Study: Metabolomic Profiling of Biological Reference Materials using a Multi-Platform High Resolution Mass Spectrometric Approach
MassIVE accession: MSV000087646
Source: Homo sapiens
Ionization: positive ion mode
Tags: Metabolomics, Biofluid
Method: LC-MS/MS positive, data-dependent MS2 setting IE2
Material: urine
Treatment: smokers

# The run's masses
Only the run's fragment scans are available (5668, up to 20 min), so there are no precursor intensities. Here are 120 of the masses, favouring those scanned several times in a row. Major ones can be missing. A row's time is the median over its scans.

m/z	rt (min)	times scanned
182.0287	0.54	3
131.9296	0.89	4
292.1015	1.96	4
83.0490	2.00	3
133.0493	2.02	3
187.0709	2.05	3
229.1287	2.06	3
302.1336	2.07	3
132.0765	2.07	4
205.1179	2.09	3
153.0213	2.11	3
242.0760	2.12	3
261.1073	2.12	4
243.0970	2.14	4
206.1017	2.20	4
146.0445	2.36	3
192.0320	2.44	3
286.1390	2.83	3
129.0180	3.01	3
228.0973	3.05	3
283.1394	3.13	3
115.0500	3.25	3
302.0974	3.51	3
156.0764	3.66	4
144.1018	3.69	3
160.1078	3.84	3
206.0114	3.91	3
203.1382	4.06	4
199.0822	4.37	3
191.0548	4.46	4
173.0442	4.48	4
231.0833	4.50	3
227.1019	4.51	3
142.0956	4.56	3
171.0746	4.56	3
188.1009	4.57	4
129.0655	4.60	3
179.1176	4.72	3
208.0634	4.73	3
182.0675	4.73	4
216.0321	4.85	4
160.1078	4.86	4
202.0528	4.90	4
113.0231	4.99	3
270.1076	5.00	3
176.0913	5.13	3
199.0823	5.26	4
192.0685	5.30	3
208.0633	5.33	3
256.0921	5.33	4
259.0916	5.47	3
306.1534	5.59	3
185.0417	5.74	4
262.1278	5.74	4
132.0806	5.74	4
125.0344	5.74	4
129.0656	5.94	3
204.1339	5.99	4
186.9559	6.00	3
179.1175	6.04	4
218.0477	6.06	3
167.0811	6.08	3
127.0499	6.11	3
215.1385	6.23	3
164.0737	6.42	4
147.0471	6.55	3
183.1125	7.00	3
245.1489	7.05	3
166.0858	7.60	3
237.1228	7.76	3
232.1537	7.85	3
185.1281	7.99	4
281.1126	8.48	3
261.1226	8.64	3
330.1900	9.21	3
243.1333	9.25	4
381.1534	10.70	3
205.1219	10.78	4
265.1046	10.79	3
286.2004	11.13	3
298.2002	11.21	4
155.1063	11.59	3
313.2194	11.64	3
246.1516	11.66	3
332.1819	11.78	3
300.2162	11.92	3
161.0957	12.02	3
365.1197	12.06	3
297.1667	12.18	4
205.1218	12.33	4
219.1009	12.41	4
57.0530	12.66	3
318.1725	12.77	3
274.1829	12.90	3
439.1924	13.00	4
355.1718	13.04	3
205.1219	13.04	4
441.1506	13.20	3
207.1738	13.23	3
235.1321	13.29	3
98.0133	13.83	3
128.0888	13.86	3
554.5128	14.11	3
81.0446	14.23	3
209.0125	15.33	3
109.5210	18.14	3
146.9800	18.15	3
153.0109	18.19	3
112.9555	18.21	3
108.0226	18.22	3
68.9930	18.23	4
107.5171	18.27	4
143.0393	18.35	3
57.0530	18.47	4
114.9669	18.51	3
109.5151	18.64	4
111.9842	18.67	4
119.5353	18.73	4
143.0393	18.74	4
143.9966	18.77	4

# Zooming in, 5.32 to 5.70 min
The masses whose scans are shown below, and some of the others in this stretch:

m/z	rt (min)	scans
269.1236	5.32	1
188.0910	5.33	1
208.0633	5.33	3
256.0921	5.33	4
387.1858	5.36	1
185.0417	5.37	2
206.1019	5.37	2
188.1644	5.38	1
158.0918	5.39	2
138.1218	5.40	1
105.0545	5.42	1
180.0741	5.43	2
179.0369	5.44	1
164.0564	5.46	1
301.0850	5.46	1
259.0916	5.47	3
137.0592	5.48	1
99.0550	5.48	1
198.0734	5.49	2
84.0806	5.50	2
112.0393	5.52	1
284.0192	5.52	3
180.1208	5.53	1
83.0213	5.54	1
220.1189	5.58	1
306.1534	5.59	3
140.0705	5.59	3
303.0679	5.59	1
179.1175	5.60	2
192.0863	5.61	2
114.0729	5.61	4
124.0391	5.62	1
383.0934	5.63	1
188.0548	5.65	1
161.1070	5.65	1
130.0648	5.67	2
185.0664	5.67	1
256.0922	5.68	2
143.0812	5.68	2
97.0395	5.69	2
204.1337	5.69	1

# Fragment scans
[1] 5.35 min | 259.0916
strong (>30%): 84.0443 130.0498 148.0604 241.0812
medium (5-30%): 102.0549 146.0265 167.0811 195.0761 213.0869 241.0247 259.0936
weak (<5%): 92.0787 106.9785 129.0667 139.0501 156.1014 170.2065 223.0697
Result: Tentatively Glu-glu, NC(CCC(=O)O)C(=O)NC(CCC(=O)O)C(=O)O or a related isomer (C10H16N2O7, [M+H-H2O]+). Likely class: Carboxylic acids and derivatives.
Peak assignments: 259.0936 C10H15N2O6+ (precursor) | 241.0812 C10H13N2O5+ | 213.0869 C9H13N2O4+ | 195.0761 C9H11N2O3+ | 167.0811 C8H11N2O2+ | 148.0604 C5H10NO4+ | 130.0498 C5H8NO3+ | 102.0549 C4H8NO2+ | 84.0443 C4H6NO+

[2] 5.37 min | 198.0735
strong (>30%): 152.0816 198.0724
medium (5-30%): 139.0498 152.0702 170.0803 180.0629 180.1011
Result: Best ion formula, uncertain: C7H13NNaO4+. Another ion of the same compound would help confirm this.

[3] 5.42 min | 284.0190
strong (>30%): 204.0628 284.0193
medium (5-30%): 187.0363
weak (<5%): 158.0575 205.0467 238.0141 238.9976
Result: C9H11NNaO6S+; most likely C9H11NO6S as [M+Na]+. No structure assigned.
Structure candidates for C9H11NO6S [M+Na]+, most likely first: tyrosine O-sulfate, NC(Cc1ccc(OS(=O)(=O)O)cc1)C(=O)O 0.21 | N-sulfotyrosine, O=C(O)C(Cc1ccc(O)cc1)NS(=O)(=O)O 0.05 | not listed 0.74
Peak assignments: 284.0193 C9H11NNaO6S+ (precursor) | 238.0141 C8H9NNaO4S+ | 204.0628 C9H11NNaO3+ | 187.0363 C9H8NaO3+

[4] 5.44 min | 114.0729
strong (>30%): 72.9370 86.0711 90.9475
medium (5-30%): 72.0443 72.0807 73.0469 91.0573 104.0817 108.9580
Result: No formula scored well. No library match.

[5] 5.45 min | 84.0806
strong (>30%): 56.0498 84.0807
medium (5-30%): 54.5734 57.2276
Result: C5H10N+; most likely C5H9N as [M+H]+. No structure assigned. This scan alone may not settle the call.
Peak assignments: 84.0807 C5H10N+ (precursor) | 56.0498 C3H6N+

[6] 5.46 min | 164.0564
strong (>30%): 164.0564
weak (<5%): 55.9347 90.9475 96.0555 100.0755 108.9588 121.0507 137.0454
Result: [M+H]+ of C6H5N5O; best candidate, uncertain: Pterin, Nc1nc(O)c2nccnc2n1.

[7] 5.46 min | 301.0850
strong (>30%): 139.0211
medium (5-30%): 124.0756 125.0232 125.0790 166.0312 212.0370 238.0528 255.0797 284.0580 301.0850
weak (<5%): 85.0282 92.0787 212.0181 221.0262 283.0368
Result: C12H17N2O5S+; most likely C12H16N2O5S as [M+H]+. No structure assigned.
Peak assignments: 301.0850 C12H17N2O5S+ (precursor) | 284.0580 C12H14NO5S+ | 255.0797 C11H15N2O3S+ | 238.0528 C11H12NO3S+ | 221.0262 C11H9O3S+ | 212.0370 C9H10NO3S+ | 166.0312 C8H8NOS+ | 139.0211 C7H7OS+ | 125.0232 C6H5O3+ | 124.0756 C7H10NO+

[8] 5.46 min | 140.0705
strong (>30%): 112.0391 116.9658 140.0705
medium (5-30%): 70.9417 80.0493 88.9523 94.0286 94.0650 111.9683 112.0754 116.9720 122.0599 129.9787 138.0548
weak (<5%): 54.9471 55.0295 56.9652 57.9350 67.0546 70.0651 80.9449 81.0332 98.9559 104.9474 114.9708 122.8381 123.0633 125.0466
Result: Composition C7H10NO2+; not identified further.
Peak assignments: 140.0705 C7H10NO2+ (precursor) | 122.0599 C7H8NO+ | 112.0754 C6H10NO+ | 112.0391 C5H6NO2+ | 94.0650 C6H8N+ | 94.0286 C5H4NO+ | 80.0493 C5H6N+ | 70.0651 C4H8N+

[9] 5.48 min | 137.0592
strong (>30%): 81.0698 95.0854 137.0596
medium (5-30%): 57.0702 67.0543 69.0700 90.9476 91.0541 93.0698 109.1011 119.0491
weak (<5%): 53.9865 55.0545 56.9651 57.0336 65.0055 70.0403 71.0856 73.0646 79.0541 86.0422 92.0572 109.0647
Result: Composition C8H9O2+; not identified further.
Structure candidates for C8H8O2 [M+H]+, most likely first: Phenylacetic acid, O=C(O)Cc1ccccc1 0.06 | 3a,4,6,6a-tetrahydropentalene-1,5-dione, O=C1CC2C=CC(=O)C2C1 0.04 | 1-methylidene-5,6-dihydro-4H-cyclopenta[c]furan-3-one, C=C1OC(=O)C2=C1CCC2 0.04 | 4-oxatricyclo[4.2.1.03,7]non-1-en-5-one, O=C1OC2C=C3CC1C2C3 0.03 | not listed 0.83
Peak assignments: 137.0596 C8H9O2+ (precursor) | 119.0491 C8H7O+ | 93.0698 C7H9+ | 91.0541 C7H7+ | 81.0698 C6H9+ | 67.0543 C5H7+

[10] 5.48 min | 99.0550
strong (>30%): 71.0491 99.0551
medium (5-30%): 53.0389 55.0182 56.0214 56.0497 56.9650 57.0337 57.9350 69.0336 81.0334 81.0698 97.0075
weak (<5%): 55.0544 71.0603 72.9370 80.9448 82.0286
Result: Composition C4H7N2O+; not identified further. This scan alone may not settle the call.

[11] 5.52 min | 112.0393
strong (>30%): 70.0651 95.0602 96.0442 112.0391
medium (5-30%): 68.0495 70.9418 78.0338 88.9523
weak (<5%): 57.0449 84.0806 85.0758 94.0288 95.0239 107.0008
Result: Best ion formula, uncertain: C5H6NO2+.

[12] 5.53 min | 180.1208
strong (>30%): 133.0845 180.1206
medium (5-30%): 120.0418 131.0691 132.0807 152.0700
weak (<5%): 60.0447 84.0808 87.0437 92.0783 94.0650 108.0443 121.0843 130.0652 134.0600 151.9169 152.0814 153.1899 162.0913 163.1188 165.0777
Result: Composition C10H15N2O+; not identified further. The selected precursor is its M+1 isotope peak.

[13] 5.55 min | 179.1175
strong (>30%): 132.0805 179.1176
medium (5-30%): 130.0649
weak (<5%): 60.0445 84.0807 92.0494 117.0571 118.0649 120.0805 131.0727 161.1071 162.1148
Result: Composition C10H15N2O+; not identified further. Likely class: Pyridines and derivatives.
Peak assignments: 179.1176 C10H15N2O+ (precursor) | 132.0805 C9H10N+ | 130.0649 C9H8N+

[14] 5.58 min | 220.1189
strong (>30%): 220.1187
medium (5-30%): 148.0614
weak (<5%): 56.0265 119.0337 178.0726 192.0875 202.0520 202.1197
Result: [M+H]+ of C10H13N5O; best candidate, uncertain: Zeatin, CC(=CCNc1nc[nH]c2ncnc1-2)CO.
Structure candidates for C10H13N5O [M+H]+, most likely first: Zeatin, CC(=CCNc1nc[nH]c2ncnc1-2)CO 0.61 | CC(C)C1OC1c1nc(N)c2nc[nH]c2n1 (in silico) 0.04 | 1-(7H-purin-6-yl)piperidin-4-ol, OC1CCN(c2ncnc3nc[nH]c23)CC1 0.03 | not listed 0.32
Peak assignments: 220.1187 C10H14N5O+ (precursor) | 192.0875 C8H10N5O+ | 178.0726 C7H8N5O+ | 148.0614 C6H6N5+

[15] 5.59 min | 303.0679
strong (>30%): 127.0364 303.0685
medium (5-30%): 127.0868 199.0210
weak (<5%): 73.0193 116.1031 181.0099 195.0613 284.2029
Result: C10H16NaO9+; most likely C10H16O9 as [M+Na]+. No structure assigned.
Structure candidates for C10H16O9 [M+Na]+, most likely first: CC(COC1OC(C(=O)O)C(O)C(O)C1O)C(=O)O 0.13 | CC(CC(=O)O)OC1OC(C(=O)O)C(O)C(O)C1O 0.10 | O=C(O)CCCOC1OC(C(=O)O)C(O)C(O)C1O 0.05 | not listed 0.72
Peak assignments: 303.0685 C10H16NaO9+ (precursor) | 199.0210 C6H8NaO6+ | 127.0364 C4H8NaO3+

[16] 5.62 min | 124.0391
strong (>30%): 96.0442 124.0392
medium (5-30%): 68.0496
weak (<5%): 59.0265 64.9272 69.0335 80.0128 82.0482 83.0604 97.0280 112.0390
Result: Composition C6H6NO2+; not identified further.
Peak assignments: 124.0392 C6H6NO2+ (precursor) | 97.0280 C5H5O2+ | 96.0442 C5H6NO+ | 80.0128 C4H2NO+ | 69.0335 C4H5O+ | 68.0496 C4H6N+

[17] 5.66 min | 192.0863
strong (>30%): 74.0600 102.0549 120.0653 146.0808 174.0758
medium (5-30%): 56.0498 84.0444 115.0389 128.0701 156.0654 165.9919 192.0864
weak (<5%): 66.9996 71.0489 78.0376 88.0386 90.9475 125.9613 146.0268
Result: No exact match. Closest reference: 2 -(Butylamido)-4-hydroxybutanoic acid, CCCC(=O)NC(CCO)C(=O)O ([M+H]+ 190.1074), shifted by +1.9793 (+O -CH2). 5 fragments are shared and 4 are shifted. So [M+H]+ of C7H13NO5. The scaffold is a hypothesis.
Peak assignments: 192.0864 C7H14NO5+ (precursor) | 174.0758 C7H12NO4+ | 156.0654 C7H10NO3+ | 146.0808 C6H12NO3+ | 128.0701 C6H10NO2+ | 120.0653 C4H10NO3+ | 102.0549 C4H8NO2+ | 84.0444 C4H6NO+ | 74.0600 C3H8NO+ | 71.0489 C4H7O+ | 56.0498 C3H6N+

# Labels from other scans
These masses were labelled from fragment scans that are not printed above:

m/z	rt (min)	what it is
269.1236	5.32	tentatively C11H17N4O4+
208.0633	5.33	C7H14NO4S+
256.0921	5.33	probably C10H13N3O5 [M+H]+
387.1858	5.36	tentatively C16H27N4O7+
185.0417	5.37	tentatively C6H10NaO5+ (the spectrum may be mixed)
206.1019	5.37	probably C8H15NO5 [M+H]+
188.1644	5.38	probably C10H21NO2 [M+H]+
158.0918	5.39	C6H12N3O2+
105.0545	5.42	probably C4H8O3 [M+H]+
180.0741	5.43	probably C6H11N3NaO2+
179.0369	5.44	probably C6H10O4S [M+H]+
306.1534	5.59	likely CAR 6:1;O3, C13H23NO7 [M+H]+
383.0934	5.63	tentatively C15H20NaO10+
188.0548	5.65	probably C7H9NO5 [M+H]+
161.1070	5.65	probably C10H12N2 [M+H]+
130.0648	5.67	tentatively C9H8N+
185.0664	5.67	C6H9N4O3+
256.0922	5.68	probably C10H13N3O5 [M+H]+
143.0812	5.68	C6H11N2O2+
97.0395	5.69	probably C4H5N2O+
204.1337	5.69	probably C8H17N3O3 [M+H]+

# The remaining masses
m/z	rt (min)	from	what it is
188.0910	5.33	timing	probably [M+H-H2O]+ of the molecule that gives 206.1019 (C8H15NO5)
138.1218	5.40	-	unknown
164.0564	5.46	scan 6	tentatively Pterin, C6H5N5O [M+H]+
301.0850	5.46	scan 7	probably C12H16N2O5S [M+H]+
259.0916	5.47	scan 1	tentatively Glu-glu or an isomer, C10H16N2O7 [M+H-H2O]+
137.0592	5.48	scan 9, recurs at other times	C8H9O2+ (perhaps background, or a peak's tail)
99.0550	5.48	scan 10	probably C4H7N2O+
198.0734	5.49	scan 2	tentatively C7H13NNaO4+
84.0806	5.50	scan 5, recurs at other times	probably C5H9N [M+H]+ (perhaps background, or a peak's tail)
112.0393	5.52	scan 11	tentatively C5H6NO2+
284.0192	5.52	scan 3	probably C9H11NO6S [M+Na]+
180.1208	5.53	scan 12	perhaps an isotope peak of C10H15N2O+
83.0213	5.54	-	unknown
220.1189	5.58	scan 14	tentatively Zeatin, C10H13N5O [M+H]+
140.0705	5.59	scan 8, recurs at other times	C7H10NO2+ (perhaps background, or a peak's tail)
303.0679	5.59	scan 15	probably C10H16O9 [M+Na]+
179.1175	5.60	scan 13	C10H15N2O+
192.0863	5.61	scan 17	probably C7H13NO5 [M+H]+
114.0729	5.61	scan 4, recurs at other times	unknown (perhaps background, or a peak's tail)
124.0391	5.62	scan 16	C6H6NO2+

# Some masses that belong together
- At 5.37 min, 2 masses probably come from one molecule, C8H15NO5: 206.1019 [M+H]+ and 188.0910 [M+H-H2O]+.